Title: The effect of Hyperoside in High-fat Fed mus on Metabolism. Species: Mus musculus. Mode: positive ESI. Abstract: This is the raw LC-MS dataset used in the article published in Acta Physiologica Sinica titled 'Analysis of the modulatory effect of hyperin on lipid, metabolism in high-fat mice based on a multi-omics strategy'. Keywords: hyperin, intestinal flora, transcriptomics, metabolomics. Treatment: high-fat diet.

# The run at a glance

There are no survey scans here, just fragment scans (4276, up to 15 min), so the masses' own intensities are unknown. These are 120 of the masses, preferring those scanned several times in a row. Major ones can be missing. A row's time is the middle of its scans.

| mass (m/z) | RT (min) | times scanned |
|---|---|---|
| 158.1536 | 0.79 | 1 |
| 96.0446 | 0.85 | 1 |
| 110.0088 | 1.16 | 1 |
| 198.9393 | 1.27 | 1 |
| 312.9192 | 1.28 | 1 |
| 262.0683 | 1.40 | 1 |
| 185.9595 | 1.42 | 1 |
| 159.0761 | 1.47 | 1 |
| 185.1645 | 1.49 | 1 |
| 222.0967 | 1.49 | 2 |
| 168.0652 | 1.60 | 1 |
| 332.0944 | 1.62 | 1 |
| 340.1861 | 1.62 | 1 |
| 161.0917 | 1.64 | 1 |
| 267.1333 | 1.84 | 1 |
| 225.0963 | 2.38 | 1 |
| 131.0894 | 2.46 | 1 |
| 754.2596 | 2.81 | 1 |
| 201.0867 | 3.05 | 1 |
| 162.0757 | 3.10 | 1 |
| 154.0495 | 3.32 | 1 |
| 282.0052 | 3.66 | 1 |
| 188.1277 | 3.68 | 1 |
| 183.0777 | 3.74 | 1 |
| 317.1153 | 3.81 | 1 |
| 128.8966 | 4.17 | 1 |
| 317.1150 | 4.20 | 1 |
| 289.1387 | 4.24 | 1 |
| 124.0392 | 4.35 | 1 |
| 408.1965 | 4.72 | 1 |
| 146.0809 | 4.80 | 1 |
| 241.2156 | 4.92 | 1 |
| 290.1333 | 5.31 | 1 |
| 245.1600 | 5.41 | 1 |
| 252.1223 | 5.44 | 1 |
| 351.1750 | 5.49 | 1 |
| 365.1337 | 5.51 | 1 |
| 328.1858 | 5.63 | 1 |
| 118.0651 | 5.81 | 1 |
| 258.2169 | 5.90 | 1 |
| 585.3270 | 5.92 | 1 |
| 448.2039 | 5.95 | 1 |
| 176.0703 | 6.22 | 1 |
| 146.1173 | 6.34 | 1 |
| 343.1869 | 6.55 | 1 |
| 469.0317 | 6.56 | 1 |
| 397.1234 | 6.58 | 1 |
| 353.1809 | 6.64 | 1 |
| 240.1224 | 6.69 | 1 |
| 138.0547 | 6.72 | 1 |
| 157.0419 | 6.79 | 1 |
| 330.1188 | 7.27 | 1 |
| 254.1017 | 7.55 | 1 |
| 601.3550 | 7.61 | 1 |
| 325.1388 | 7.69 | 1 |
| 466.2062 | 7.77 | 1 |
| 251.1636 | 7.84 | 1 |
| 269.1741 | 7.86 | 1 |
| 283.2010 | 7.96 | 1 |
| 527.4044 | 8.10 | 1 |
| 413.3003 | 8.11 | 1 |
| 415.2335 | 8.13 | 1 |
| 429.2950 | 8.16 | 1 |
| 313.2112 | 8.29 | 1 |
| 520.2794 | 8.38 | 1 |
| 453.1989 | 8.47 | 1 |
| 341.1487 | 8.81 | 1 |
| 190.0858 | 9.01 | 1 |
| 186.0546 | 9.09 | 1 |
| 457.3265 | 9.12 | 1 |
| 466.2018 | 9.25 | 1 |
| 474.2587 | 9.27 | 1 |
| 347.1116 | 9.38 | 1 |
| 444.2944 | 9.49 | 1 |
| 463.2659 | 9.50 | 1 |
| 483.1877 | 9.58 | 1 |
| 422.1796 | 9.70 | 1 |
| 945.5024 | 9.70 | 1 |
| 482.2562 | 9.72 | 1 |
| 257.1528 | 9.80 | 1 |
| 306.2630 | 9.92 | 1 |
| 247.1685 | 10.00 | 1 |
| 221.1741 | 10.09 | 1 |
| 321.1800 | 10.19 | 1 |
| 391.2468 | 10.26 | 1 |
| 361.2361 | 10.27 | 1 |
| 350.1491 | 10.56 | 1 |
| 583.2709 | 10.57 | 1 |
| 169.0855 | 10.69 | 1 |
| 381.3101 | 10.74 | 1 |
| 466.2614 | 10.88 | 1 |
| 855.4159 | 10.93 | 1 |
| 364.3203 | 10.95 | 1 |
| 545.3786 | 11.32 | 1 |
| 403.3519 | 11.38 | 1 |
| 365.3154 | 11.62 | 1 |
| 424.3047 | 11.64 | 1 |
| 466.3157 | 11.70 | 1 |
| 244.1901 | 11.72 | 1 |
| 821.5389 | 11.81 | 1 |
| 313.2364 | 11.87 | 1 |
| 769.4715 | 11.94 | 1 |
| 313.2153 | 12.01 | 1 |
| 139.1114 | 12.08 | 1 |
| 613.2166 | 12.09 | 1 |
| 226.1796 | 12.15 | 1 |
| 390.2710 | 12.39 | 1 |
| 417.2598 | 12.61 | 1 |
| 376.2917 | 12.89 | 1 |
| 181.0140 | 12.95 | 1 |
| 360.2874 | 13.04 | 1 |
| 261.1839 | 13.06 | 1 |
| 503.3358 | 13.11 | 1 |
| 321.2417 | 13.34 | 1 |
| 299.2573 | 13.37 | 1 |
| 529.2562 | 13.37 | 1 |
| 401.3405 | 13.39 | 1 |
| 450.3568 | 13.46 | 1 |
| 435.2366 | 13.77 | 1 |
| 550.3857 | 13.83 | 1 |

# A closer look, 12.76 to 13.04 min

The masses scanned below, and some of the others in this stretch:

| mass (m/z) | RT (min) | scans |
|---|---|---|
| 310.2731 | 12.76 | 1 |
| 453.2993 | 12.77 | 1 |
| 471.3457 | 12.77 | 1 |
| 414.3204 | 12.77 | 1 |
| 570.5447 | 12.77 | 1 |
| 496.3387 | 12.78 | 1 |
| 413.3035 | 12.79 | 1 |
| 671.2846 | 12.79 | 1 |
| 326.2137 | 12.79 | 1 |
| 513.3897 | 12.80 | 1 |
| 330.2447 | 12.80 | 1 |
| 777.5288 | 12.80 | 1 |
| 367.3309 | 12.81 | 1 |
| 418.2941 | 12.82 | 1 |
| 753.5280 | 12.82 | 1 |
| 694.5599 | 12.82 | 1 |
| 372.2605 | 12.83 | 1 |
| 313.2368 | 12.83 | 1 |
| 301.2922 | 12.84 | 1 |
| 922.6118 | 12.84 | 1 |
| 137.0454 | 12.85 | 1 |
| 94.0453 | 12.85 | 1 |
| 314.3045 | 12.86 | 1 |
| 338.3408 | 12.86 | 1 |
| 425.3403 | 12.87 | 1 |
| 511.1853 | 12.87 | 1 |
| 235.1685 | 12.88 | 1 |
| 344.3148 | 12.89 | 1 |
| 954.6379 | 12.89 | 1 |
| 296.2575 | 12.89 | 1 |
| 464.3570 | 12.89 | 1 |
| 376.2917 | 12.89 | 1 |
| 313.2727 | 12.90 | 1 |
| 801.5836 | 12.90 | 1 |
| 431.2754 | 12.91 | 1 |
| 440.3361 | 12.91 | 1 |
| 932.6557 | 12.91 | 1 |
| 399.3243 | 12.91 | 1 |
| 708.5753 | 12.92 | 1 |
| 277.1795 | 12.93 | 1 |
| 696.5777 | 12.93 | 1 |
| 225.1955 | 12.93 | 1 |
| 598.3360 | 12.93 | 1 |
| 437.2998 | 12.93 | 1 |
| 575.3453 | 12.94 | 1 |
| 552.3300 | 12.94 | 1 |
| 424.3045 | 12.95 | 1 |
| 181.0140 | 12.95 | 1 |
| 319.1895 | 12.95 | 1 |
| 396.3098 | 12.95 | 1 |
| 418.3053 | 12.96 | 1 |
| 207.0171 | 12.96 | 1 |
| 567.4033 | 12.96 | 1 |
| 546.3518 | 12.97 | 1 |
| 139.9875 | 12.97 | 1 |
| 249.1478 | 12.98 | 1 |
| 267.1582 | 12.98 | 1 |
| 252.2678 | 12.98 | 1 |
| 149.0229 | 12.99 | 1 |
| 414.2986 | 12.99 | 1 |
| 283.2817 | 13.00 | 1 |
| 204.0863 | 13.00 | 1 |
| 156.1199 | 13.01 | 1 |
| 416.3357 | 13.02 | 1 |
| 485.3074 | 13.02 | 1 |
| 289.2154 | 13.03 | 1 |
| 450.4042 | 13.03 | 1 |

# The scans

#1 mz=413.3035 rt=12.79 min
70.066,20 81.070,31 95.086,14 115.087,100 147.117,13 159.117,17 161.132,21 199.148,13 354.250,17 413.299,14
Low-mass fragments fit 161.132 C12H17+, 159.117 C12H15+, 115.087 C5H11N2O+, 95.086 C7H11+, 81.070 C6H9+.

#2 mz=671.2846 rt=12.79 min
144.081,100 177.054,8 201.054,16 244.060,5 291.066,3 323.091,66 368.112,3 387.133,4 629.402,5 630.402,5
Low-mass fragments fit 144.081 C10H10N+. Candidate ion formulas, none certain: C40H39N4O6+, score 0.09.

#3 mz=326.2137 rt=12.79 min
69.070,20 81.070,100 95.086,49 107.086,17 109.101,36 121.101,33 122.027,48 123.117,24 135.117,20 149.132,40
Assigned ions: 122.027 C3H8NO2S+, 95.086 C7H11+, 81.070 C6H9+. [M+H]+ of C18H31NO2S, probably S-farnesylcysteine, CC(C)=CCCC(C)=CCCC(C)=CCSCC(N)C(=O)O. Class: Prenol lipids.
Candidates for C18H31NO2S [M+H]+, with the chance of each: S-farnesylcysteine, CC(C)=CCCC(C)=CCCC(C)=CCSCC(N)C(=O)O (0.70) | CC(C)=CCCC(C)=CCCC(C)=CCNC(CS)C(=O)O (0.08) | not listed (0.22)

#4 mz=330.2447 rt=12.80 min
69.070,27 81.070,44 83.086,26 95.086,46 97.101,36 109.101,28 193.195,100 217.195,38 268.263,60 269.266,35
Low-mass fragments fit 109.101 C8H13+, 97.101 C7H13+, 95.086 C7H11+, 83.086 C6H11+, 81.070 C6H9+. Candidate ion formulas, none certain: C18H36NO2S+, score 0.67. Top candidate: [M+H]+ of C18H35NO2S.

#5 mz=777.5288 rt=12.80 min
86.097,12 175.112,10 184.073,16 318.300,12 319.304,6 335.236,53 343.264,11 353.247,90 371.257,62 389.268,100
Possibly a dimer of the ion at 389.268. Low-mass fragments fit 86.097 C5H12N+.

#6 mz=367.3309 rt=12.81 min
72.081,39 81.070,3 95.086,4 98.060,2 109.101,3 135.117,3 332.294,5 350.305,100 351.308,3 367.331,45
Mass differences fit NH3 to 350.305. Tentatively the lipid FA 18:2;O amide of putrescine (C22H42N2O2, [M+H]+).

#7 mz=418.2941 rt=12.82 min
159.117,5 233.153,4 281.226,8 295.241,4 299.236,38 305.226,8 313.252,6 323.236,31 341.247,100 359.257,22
Peaks explained: 359.257 C23H35O3+, 341.247 C23H33O2+, 323.236 C23H31O+, 305.226 C23H29+, 299.236 C21H31O+, 281.226 C21H29+. The ion is C25H40NO4+. Class: Steroids and steroid derivatives.

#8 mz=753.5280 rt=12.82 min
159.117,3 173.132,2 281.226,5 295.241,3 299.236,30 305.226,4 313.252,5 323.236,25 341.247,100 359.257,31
Best ion formula, uncertain: C46H73O8+.

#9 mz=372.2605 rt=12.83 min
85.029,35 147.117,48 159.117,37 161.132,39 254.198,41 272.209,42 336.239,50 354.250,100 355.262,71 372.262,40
Mass differences fit H2O to 354.250. Low-mass fragments fit 161.132 C12H17+, 159.117 C12H15+, 147.117 C11H15+, 85.029 C4H5O2+.

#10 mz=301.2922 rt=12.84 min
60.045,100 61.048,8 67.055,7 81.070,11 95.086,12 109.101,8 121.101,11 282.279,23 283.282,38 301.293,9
Mass differences fit H2O to 283.282. Low-mass fragments fit 95.086 C7H11+, 81.070 C6H9+.

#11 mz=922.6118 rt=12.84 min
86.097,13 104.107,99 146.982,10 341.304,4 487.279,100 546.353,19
Low-mass fragments fit 104.107 C5H14NO+, 86.097 C5H12N+. Commonly read as 104.107 (choline), though other structures fit.

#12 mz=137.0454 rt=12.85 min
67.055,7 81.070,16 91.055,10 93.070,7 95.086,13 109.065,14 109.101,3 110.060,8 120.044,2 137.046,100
The ion is C5H5N4O+.

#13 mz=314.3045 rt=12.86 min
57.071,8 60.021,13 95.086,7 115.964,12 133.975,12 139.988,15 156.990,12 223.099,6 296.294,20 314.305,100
Mass differences fit H2O to 296.294. The ion is C19H40NO2+.

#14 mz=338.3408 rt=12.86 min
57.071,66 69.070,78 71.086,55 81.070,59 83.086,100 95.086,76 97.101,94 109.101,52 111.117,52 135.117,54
C22H44NO+; most likely C22H43NO as [M+H]+. No structure assigned. Class: Fatty Acyls.

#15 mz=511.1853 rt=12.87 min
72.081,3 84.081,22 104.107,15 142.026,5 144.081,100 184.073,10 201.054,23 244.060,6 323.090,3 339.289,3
Low-mass fragments fit 144.081 C10H10N+, 104.107 C5H14NO+, 84.081 C5H10N+. Commonly read as 84.081 (lysine or pipecolate immonium), though other structures fit. Candidate ion formulas, none certain: C30H27N2O6+, score 0.54. Top candidate: [M+H]+ of C30H26N2O6.

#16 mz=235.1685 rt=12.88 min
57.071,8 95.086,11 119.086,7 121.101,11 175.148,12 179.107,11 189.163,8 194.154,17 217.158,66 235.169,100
Mass differences fit H2O to 217.158, CH2O2 to 189.163, C4H8 to 179.107, C2H4O2 to 175.148. Best ion formula, uncertain: C15H23O2+. The call may need more than this one scan.

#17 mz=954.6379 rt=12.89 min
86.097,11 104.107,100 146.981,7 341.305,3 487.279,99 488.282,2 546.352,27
Low-mass fragments fit 104.107 C5H14NO+, 86.097 C5H12N+. Commonly read as 104.107 (choline), though other structures fit.

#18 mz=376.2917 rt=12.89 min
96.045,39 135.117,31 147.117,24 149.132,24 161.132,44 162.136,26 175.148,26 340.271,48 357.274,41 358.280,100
Mass differences fit 2 H2O to 340.271. Low-mass fragments fit 161.132 C12H17+, 149.132 C11H17+, 147.117 C11H15+, 135.117 C10H15+, 96.045 C5H6NO+.

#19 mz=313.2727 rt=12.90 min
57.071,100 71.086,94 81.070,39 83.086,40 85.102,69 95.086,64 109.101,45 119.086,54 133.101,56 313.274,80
Likely the lipid MG 16:0 (C19H38O4, [M+H-H2O]+).

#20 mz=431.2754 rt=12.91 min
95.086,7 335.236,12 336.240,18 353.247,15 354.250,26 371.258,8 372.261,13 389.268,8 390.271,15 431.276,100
Low-mass fragments fit 95.086 C7H11+.

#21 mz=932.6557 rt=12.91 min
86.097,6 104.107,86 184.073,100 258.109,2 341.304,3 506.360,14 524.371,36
Low-mass fragments fit 104.107 C5H14NO+, 86.097 C5H12N+. Commonly read as 104.107 (choline), though other structures fit.

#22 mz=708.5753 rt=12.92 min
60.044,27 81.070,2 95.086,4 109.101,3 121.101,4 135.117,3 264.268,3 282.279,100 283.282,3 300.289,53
Tentatively the lipid HexCer 36:2;O2 (C42H79NO8, [M+H-H2O]+).

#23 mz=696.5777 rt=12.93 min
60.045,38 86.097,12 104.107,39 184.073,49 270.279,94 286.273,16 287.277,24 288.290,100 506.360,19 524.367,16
Low-mass fragments fit 104.107 C5H14NO+. Commonly read as 104.107 (choline), though other structures fit.

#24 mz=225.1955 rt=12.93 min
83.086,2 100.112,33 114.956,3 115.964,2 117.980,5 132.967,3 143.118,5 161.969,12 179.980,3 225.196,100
[M+H]+ of C13H24N2O, probably Dicyclohexylurea, O=C(NC1CCCCC1)NC1CCCCC1.
Candidates for C13H24N2O [M+H]+, with the chance of each: Dicyclohexylurea, O=C(NC1CCCCC1)NC1CCCCC1 (0.82) | not listed (0.18)

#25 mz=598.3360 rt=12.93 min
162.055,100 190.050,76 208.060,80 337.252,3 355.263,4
Candidate ion formulas, none certain: C34H48NO8+, score 0.86. Top candidate: [M+H]+ of C34H47NO8. If C34H48NO8+: peaks explained: 355.263 C24H35O2+, 208.060 C10H10NO4+, 190.050 C10H8NO3+, 162.055 C9H8NO2+.

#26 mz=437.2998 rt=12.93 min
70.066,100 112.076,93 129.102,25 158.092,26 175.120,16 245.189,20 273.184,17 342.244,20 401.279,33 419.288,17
Mass differences fit 2 H2O to 401.279. Best ion formula, uncertain: C24H41N2O5+.

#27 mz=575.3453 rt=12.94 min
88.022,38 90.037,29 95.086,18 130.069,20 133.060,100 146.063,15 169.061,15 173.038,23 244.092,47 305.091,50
Low-mass fragments fit 169.061 C7H9N2O3+, 95.086 C7H11+.

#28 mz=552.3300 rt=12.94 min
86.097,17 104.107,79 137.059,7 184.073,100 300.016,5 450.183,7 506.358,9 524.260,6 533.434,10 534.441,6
Low-mass fragments fit 104.107 C5H14NO+, 86.097 C5H12N+. Commonly read as 104.107 (choline), though other structures fit. Candidate ion formulas, none certain: C33H46NO6+, score 0.38.

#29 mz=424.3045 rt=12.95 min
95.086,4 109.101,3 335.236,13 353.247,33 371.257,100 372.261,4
Likely 3-Dehydrocholic acid, CC(CCC(=O)O)C1CCC2C3C(O)CC4CC(=O)CCC4(C)C3CC(O)C12C or a close isomer (C24H38O5, [M+NH4]+).
Candidates for C24H38O5 [M+NH4]+, with the chance of each: 3-Dehydrocholic acid, CC(CCC(=O)O)C1CCC2C3C(O)CC4CC(=O)CCC4(C)C3CC(O)C12C (0.34) | not listed (0.66)

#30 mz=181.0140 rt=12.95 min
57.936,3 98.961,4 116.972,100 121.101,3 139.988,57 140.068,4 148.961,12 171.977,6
Reads as inorganic or metal-containing ion.

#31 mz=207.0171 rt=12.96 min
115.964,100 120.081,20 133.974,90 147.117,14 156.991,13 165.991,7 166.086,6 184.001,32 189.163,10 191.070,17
Unassigned.

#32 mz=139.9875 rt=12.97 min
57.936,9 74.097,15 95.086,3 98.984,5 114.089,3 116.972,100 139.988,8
Reads as inorganic or metal-containing ion.

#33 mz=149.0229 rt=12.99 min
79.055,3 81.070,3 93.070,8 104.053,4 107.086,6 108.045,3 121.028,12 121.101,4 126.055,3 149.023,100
Mass differences fit CO to 121.028. The ion is C8H5O3+.

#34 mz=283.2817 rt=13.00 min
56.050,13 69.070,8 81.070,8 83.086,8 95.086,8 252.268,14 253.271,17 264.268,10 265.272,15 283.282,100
Mass differences fit H2O to 265.272, CH2O to 253.271. Low-mass fragments fit 83.086 C6H11+, 81.070 C6H9+.

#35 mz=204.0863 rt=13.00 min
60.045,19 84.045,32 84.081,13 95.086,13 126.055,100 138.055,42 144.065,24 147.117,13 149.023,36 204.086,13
The ion is C8H14NO5+. Class: Organooxygen compounds.

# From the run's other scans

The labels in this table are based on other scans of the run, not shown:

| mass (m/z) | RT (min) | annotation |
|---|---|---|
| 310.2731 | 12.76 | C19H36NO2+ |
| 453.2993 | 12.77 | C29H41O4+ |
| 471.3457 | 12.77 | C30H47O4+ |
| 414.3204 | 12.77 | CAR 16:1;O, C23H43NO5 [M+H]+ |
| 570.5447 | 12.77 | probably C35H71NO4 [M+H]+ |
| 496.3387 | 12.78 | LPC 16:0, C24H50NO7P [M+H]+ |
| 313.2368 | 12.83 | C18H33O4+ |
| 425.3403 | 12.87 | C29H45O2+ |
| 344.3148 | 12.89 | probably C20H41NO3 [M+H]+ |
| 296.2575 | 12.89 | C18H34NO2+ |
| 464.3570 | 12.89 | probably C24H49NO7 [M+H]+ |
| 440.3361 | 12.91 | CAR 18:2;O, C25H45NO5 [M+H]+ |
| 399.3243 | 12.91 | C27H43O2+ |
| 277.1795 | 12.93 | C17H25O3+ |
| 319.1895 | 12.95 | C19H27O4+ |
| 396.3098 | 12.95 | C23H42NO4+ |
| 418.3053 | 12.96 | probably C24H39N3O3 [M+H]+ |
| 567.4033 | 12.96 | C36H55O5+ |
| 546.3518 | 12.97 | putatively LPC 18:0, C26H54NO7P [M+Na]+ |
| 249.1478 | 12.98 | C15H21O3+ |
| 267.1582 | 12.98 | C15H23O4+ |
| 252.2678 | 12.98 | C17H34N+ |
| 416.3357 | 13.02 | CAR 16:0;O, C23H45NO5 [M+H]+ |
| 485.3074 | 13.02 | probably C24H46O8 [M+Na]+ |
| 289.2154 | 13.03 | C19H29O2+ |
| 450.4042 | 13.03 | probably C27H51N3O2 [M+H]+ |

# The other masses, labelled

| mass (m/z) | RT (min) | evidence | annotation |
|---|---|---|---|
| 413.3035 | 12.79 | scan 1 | no label |
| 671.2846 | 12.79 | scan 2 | no label |
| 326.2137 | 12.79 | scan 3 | likely S-farnesylcysteine, C18H31NO2S [M+H]+ |
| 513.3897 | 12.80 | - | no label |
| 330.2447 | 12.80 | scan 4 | no label |
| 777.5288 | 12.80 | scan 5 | no label |
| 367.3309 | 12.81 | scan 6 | tentatively FA 18:2;O amide of putrescine, C22H42N2O2 [M+H]+ |
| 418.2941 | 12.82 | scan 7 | C25H40NO4+ |
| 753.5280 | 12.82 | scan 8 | tentatively C46H73O8+ |
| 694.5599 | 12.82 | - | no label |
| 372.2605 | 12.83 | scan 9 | no label |
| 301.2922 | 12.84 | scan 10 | no label |
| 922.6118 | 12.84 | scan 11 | no label |
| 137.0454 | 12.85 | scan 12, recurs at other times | probably C5H5N4O+ (perhaps background, or a peak's tail) |
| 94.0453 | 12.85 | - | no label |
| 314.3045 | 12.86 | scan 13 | probably C19H40NO2+ |
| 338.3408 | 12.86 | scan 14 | probably C22H43NO [M+H]+ |
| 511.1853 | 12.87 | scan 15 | no label |
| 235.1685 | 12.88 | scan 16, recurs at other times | tentatively C15H23O2+ (perhaps background, or a peak's tail) |
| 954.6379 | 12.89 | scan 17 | no label |
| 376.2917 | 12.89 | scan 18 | no label |
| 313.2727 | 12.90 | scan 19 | likely MG 16:0, C19H38O4 [M+H-H2O]+ |
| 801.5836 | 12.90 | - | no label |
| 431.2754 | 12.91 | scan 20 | no label |
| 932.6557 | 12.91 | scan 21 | no label |
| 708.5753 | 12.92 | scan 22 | tentatively HexCer 36:2;O2, C42H79NO8 [M+H-H2O]+ |
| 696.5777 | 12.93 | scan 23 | no label |
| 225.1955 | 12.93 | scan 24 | likely Dicyclohexylurea, C13H24N2O [M+H]+, usually a lab contaminant |
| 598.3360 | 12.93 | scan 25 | no label |
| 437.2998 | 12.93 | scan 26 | tentatively C24H41N2O5+ |
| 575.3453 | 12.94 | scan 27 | no label |
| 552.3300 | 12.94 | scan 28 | no label |
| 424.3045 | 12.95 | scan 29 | likely 3-Dehydrocholic acid or an isomer, C24H38O5 [M+NH4]+ |
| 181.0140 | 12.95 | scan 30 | probably an inorganic or metal-containing ion |
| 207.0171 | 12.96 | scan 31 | no label |
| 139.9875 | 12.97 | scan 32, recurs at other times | probably an inorganic or metal-containing ion (perhaps background, or a peak's tail) |
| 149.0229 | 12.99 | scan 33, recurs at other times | probably C8H5O3+ (perhaps background, or a peak's tail) |
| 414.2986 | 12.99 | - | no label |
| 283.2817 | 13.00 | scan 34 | no label |
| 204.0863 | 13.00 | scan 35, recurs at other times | C8H14NO5+ (perhaps background, or a peak's tail) |
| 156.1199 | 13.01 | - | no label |